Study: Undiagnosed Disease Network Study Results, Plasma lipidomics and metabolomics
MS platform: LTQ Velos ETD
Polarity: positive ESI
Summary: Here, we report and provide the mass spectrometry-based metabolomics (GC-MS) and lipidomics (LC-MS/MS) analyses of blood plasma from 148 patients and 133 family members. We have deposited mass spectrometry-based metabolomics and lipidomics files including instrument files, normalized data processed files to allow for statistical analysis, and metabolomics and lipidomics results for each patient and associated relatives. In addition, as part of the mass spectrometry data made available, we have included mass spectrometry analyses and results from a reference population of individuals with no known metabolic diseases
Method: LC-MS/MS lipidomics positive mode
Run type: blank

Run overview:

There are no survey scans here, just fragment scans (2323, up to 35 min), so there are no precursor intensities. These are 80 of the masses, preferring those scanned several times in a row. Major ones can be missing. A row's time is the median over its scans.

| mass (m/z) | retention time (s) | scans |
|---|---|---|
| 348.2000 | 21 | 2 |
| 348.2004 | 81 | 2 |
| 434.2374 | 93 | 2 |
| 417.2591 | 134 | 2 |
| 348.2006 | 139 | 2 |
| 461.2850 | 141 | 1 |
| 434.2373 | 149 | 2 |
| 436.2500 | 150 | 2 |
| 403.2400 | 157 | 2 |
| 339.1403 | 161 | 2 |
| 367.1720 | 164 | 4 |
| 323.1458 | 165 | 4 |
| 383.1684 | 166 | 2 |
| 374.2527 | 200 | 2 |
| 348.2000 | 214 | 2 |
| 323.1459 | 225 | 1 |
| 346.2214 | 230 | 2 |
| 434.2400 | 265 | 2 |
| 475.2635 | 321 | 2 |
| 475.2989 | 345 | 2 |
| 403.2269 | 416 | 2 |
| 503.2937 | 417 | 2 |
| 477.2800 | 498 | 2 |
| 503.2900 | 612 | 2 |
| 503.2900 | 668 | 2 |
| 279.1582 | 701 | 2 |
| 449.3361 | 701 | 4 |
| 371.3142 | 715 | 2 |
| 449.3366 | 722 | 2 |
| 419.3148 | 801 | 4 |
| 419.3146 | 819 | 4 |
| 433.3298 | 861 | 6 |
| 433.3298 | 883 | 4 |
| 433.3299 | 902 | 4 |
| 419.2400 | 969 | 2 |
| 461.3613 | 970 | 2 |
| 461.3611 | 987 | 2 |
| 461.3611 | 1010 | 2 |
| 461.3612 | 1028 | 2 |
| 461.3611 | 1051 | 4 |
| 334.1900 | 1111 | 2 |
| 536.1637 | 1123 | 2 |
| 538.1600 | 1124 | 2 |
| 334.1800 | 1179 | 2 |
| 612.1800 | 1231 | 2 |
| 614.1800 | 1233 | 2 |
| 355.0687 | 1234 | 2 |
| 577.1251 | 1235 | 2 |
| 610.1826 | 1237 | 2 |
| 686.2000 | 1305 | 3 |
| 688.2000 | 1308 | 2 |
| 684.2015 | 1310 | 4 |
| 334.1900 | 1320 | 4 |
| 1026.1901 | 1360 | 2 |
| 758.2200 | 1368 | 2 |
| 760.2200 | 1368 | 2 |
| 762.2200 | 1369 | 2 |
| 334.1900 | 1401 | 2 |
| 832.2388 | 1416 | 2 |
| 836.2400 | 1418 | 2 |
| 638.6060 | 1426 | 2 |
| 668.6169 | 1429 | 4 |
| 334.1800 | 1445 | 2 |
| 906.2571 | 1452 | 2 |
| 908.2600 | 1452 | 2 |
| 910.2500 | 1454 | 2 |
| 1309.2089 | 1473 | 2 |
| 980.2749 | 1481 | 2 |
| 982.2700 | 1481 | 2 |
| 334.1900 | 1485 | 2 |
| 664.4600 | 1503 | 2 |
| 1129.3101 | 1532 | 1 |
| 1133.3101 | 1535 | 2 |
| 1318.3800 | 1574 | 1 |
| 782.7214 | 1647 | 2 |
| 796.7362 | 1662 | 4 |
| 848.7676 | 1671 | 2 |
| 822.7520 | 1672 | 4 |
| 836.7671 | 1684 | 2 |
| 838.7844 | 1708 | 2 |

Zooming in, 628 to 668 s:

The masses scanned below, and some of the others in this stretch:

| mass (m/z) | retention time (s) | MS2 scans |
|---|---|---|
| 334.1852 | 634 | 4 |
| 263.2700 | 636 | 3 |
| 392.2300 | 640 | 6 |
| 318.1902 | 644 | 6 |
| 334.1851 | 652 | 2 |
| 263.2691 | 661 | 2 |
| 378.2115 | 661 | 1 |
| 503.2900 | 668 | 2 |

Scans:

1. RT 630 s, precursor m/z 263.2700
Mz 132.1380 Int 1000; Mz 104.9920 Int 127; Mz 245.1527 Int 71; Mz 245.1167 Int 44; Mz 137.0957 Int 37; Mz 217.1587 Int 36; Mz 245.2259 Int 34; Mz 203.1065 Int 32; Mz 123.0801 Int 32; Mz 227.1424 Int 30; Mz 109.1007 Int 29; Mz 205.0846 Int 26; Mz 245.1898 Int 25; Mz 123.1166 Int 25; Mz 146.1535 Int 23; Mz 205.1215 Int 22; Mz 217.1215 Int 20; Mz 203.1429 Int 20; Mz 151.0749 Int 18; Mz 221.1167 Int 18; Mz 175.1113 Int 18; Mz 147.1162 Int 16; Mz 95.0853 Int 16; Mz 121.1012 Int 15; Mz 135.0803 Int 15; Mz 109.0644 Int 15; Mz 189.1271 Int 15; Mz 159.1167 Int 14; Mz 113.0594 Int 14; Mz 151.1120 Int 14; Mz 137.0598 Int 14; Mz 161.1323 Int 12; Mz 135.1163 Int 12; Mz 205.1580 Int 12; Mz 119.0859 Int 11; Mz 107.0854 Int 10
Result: Best ion formula, uncertain: C14H35N2O2+.
Peak formulas, by exact mass: 132.1380 = C7H18NO+ (C7H17NO lost)

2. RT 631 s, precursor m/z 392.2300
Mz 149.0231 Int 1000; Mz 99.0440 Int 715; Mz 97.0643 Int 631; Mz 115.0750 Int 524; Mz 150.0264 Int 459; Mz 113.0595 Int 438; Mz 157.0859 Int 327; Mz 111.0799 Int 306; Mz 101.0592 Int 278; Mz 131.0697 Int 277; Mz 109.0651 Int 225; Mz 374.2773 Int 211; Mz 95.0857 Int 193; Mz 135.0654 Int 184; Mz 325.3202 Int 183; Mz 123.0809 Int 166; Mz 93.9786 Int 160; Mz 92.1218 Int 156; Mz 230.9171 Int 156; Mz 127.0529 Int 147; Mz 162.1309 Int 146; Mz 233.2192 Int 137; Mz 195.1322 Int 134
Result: By mass alone: 157.0859 C8H13O3+, 131.0697 C6H11O3+, 115.0750 C6H11O2+, 113.0595 C6H9O2+, 111.0799 C7H11O+, 101.0592 C5H9O2+, 99.0440 C5H7O2+, 97.0643 C6H9O+, 95.0857 C7H11+. Formula: undetermined. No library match.

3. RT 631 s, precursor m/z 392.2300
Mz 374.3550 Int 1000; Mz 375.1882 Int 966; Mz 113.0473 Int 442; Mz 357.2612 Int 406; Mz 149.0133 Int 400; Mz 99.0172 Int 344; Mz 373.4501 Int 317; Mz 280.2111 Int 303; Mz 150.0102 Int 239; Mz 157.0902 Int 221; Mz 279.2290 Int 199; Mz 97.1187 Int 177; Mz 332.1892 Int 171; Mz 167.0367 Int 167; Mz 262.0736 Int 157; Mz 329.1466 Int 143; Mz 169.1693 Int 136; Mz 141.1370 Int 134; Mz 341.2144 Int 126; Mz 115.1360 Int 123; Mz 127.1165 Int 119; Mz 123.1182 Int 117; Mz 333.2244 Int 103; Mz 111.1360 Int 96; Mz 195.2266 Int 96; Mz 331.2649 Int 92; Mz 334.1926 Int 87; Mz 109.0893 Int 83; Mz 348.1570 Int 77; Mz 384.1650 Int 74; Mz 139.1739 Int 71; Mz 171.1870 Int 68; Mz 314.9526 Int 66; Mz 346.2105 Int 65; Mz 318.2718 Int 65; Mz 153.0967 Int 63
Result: By mass alone: 169.1693 C10H21N2+. Formula: undetermined. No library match.

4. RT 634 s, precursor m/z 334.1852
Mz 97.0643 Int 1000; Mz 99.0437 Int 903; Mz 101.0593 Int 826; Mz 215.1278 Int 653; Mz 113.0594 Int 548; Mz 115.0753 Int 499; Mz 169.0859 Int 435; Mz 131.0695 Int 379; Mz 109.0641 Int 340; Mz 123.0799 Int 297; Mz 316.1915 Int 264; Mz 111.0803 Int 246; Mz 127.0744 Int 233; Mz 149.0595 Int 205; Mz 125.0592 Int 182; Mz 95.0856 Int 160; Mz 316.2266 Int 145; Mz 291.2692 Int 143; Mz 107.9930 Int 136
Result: Best ion formula, uncertain: C15H28NO7+. This spectrum alone may not be enough to confirm it.
Peak formulas, by exact mass: 215.1278 = C11H19O4+ (C4H9NO3 lost); 169.0859 = C9H13O3+ (C6H15NO4 lost); 149.0595 = C9H9O2+; 131.0695 = C6H11O3+; 127.0744 = C7H11O2+; 125.0592 = C7H9O2+; 123.0799 = C8H11O+; 115.0753 = C6H11O2+; 113.0594 = C6H9O2+; 111.0803 = C7H11O+; 109.0641 = C7H9O+; 101.0593 = C5H9O2+; 99.0437 = C5H7O2+; 97.0643 = C6H9O+; 95.0856 = C7H11+

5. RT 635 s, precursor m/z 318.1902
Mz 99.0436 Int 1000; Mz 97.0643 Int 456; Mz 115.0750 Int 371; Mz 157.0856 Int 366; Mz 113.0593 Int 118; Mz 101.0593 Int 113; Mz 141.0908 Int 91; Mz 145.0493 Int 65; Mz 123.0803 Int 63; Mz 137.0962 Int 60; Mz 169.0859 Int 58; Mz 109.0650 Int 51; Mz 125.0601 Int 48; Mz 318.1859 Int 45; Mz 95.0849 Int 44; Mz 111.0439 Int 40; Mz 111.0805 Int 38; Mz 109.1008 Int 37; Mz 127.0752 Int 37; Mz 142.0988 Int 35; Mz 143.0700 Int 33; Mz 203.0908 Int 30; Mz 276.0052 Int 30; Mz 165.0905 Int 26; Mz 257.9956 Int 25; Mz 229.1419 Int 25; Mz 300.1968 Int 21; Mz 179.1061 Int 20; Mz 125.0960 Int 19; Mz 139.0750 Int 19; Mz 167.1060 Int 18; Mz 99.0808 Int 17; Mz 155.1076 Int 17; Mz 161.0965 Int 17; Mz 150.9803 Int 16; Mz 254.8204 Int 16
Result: Ion C15H28NO6+, likely [M+NH4]+ of C15H24O6; structure open.
Ranked candidates for C15H24O6 [M+NH4]+: CC=COC1C(C2COC(C)(C)O2)OC2OC(C)(C)OC21, p=11%; something else, p=89%
Peak formulas, by exact mass: 169.0859 = C9H13O3+ (C6H15NO3 lost); 157.0856 = C8H13O3+ (C7H15NO3 lost); 145.0493 = C6H9O4+ (C9H19NO2 lost); 141.0908 = C8H13O2+ (C7H15NO4 lost); 137.0962 = C9H13O+ (C6H15NO5 lost); 125.0601 = C7H9O2+ (C8H19NO4 lost); 123.0803 = C8H11O+ (C7H17NO5 lost); 115.0750 = C6H11O2+; 113.0593 = C6H9O2+; 111.0439 = C6H7O2+; 109.0650 = C7H9O+; 101.0593 = C5H9O2+; 99.0436 = C5H7O2+; 97.0643 = C6H9O+; 95.0849 = C7H11+

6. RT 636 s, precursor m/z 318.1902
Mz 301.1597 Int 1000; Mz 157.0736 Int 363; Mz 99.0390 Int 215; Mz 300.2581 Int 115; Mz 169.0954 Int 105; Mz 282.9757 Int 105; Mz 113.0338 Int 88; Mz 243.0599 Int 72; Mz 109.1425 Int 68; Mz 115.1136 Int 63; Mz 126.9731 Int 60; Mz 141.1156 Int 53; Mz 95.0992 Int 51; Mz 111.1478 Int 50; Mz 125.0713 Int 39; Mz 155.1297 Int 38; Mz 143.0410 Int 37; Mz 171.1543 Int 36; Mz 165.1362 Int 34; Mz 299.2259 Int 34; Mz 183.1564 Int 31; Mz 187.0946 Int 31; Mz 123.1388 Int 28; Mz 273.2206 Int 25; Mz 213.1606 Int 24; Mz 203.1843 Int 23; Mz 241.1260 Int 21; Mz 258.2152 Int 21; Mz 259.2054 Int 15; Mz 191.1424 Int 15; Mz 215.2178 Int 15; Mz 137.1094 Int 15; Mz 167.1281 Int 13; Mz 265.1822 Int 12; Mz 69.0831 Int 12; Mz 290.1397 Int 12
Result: Best ion formula, uncertain: C15H28NO6+. This scan alone may not settle the call.

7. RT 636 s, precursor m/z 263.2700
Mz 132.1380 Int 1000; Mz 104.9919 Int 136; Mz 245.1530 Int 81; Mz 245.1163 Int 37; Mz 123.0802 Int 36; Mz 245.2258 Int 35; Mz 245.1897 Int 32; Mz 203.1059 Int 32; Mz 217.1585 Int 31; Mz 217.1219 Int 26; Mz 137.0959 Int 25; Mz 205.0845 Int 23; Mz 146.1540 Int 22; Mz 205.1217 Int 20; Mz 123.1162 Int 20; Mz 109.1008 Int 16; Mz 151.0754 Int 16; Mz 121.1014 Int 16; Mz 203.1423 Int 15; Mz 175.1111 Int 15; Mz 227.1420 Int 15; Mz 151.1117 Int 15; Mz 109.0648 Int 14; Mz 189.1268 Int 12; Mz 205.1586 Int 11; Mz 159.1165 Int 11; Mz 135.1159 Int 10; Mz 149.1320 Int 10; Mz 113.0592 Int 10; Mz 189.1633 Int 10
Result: Best ion formula, uncertain: C14H35N2O2+.
Peak formulas, by exact mass: 132.1380 = C7H18NO+ (C7H17NO lost)

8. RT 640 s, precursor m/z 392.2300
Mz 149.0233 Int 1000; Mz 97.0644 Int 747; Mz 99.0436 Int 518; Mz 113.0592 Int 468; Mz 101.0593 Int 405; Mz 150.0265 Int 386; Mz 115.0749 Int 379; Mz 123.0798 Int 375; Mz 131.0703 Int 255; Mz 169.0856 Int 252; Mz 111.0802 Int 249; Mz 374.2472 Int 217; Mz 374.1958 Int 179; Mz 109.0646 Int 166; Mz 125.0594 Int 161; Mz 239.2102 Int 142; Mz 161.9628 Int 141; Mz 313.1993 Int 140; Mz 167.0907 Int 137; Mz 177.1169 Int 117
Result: By mass alone: 169.0856 C9H13O3+, 167.0907 C6H15O5+, 131.0703 C6H11O3+, 125.0594 C7H9O2+, 123.0798 C8H11O+, 115.0749 C6H11O2+, 113.0592 C6H9O2+, 111.0802 C7H11O+, 109.0646 C7H9O+, 101.0593 C5H9O2+, 99.0436 C5H7O2+, 97.0644 C6H9O+. Formula: undetermined. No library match.

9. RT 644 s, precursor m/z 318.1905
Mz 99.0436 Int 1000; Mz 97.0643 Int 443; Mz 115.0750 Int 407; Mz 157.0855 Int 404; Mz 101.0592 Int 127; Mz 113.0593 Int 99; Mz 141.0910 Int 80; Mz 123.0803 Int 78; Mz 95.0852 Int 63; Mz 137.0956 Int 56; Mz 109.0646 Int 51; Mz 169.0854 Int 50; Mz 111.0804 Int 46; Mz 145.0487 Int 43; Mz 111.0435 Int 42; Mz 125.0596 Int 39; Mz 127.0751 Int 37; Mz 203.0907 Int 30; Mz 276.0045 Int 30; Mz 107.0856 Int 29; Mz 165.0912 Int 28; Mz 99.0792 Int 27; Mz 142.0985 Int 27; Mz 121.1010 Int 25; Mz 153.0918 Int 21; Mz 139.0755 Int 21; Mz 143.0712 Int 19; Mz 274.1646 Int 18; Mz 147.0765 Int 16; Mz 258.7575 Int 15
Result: Ion C15H28NO6+, likely [M+NH4]+ of C15H24O6; structure open.
Ranked candidates for C15H24O6 [M+NH4]+: CC=COC1C(C2COC(C)(C)O2)OC2OC(C)(C)OC21, p=11%; something else, p=89%
Peak formulas, by exact mass: 169.0854 = C9H13O3+ (C6H15NO3 lost); 157.0855 = C8H13O3+ (C7H15NO3 lost); 145.0487 = C6H9O4+ (C9H19NO2 lost); 141.0910 = C8H13O2+ (C7H15NO4 lost); 137.0956 = C9H13O+ (C6H15NO5 lost); 123.0803 = C8H11O+ (C7H17NO5 lost); 115.0750 = C6H11O2+; 113.0593 = C6H9O2+; 111.0804 = C7H11O+; 111.0435 = C6H7O2+; 109.0646 = C7H9O+; 101.0592 = C5H9O2+; 99.0436 = C5H7O2+; 97.0643 = C6H9O+; 95.0852 = C7H11+

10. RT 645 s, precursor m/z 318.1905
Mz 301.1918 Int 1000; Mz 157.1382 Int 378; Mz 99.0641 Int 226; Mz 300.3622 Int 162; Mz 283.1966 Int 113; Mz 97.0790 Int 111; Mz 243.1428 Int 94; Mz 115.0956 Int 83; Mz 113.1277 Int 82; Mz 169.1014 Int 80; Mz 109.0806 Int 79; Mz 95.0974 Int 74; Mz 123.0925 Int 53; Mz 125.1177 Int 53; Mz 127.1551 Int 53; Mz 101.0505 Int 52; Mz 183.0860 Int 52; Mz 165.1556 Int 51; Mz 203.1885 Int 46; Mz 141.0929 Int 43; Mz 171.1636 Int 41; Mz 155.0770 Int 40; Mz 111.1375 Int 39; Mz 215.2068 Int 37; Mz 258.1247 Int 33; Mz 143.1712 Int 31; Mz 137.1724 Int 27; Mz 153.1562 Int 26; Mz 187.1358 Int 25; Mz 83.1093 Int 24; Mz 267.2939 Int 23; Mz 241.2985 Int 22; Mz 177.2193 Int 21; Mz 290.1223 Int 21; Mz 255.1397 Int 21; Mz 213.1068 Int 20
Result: Composition C15H28NO6+; not identified further. This scan alone may not settle the call. Much of the strong signal is not assigned to this ion.

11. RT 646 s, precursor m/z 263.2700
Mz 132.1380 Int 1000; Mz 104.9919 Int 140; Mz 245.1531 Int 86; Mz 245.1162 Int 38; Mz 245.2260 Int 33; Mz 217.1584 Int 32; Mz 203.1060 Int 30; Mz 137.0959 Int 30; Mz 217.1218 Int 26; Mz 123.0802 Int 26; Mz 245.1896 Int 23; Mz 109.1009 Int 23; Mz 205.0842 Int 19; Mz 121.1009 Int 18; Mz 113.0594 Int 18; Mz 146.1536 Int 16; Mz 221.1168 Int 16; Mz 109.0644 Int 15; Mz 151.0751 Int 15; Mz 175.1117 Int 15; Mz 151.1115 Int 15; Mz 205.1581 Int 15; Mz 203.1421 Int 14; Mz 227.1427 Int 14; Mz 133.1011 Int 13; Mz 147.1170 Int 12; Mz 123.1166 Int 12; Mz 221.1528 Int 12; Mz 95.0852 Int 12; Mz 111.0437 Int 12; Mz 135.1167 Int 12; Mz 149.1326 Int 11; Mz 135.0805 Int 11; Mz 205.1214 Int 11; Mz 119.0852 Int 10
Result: Best ion formula, uncertain: C14H35N2O2+.
Peak formulas, by exact mass: 132.1380 = C7H18NO+ (C7H17NO lost)

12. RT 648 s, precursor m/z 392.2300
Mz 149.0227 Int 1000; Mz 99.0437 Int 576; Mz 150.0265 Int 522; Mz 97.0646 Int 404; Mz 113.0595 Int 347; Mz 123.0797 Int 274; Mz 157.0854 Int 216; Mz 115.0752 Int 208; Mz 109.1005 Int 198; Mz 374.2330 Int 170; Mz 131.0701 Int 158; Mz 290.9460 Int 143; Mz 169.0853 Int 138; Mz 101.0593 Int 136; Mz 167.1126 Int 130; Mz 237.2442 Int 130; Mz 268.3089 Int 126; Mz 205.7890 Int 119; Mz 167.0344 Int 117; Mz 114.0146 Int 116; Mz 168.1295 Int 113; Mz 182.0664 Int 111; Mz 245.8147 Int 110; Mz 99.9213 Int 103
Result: By mass alone: 157.0854 C8H13O3+, 131.0701 C6H11O3+, 123.0797 C8H11O+, 115.0752 C6H11O2+, 113.0595 C6H9O2+, 109.1005 C8H13+, 101.0593 C5H9O2+, 99.0437 C5H7O2+, 97.0646 C6H9O+. Formula: undetermined. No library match.

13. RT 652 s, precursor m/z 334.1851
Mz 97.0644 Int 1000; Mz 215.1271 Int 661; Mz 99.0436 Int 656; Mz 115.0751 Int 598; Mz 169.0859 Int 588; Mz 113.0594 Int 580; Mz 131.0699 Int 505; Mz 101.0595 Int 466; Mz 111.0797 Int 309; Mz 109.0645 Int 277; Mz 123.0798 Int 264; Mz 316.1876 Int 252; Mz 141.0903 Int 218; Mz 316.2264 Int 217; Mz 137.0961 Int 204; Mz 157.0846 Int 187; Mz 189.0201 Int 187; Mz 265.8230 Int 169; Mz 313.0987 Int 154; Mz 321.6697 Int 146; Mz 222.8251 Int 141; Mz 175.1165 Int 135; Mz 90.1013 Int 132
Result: Best ion formula, uncertain: C15H28NO7+. This spectrum alone may not be enough to confirm it.
Peak formulas, by exact mass: 215.1271 = C11H19O4+ (C4H9NO3 lost); 169.0859 = C9H13O3+ (C6H15NO4 lost); 157.0846 = C8H13O3+ (C7H15NO4 lost); 141.0903 = C8H13O2+ (C7H15NO5 lost); 137.0961 = C9H13O+ (C6H15NO6 lost); 131.0699 = C6H11O3+; 123.0798 = C8H11O+; 115.0751 = C6H11O2+; 113.0594 = C6H9O2+; 111.0797 = C7H11O+; 109.0645 = C7H9O+; 101.0595 = C5H9O2+; 99.0436 = C5H7O2+; 97.0644 = C6H9O+

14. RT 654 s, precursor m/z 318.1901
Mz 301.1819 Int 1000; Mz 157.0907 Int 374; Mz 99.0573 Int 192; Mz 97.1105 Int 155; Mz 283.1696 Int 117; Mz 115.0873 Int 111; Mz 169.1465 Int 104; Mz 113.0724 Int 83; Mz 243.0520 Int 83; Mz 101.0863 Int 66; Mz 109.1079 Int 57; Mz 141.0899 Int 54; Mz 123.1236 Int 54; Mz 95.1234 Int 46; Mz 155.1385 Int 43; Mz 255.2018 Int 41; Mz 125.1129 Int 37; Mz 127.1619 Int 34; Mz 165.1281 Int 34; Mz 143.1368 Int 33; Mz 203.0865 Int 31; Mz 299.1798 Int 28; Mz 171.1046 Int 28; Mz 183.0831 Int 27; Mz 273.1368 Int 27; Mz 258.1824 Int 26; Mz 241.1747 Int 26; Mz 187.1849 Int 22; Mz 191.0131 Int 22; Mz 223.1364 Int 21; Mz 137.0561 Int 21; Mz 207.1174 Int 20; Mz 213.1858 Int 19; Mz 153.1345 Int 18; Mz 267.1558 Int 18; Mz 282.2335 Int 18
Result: Composition C15H28NO6+; not identified further. This scan alone may not settle the call. Much of the strong signal is not assigned to this ion.

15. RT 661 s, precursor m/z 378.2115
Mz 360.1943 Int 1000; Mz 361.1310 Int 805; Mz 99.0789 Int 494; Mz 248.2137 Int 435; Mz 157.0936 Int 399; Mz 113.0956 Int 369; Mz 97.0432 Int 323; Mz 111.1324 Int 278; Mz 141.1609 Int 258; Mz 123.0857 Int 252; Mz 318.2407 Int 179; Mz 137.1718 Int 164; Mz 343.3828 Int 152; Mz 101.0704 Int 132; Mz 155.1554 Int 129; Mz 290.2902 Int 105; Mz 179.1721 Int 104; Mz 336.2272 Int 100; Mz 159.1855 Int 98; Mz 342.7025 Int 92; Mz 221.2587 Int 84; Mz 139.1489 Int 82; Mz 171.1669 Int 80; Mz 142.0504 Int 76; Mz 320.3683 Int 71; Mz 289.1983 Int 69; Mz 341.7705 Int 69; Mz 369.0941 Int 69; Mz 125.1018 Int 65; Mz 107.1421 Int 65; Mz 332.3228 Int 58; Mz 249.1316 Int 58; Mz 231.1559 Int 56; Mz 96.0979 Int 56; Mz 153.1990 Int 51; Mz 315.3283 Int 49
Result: By mass alone: 159.1855 C9H23N2+, 113.0956 C7H13O+, 101.0704 C4H9N2O+. Formula: undetermined. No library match.

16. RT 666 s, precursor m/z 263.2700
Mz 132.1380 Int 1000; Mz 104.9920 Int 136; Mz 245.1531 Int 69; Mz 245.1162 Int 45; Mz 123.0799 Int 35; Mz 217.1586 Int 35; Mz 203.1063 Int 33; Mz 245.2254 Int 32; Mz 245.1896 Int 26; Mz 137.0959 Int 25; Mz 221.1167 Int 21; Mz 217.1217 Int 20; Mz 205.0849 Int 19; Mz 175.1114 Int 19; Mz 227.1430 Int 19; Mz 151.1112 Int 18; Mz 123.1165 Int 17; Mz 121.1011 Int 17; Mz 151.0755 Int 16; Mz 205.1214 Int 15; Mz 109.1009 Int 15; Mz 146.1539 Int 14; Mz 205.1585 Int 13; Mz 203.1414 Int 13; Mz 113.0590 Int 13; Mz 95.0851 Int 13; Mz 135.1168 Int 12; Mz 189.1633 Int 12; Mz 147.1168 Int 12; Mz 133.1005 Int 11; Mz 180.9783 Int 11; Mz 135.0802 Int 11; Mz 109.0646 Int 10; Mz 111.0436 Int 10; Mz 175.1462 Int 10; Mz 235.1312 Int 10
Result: Best ion formula, uncertain: C14H35N2O2+.
Peak formulas, by exact mass: 132.1380 = C7H18NO+ (C7H17NO lost)

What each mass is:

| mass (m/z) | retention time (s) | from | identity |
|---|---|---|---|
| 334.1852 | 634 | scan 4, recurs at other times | tentatively C15H28NO7+ (perhaps background, or a peak's tail) |
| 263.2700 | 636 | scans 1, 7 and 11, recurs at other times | tentatively C14H35N2O2+ (perhaps background, or a peak's tail) |
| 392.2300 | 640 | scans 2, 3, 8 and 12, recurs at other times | unknown (perhaps background, or a peak's tail) |
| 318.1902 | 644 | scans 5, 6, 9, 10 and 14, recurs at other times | probably C15H24O6 [M+NH4]+ (perhaps background, or a peak's tail) |
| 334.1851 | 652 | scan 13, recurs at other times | tentatively C15H28NO7+ (perhaps background, or a peak's tail) |
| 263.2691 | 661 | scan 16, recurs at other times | tentatively C14H35N2O2+ (perhaps background, or a peak's tail) |
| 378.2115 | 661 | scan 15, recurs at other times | unknown (perhaps background, or a peak's tail) |
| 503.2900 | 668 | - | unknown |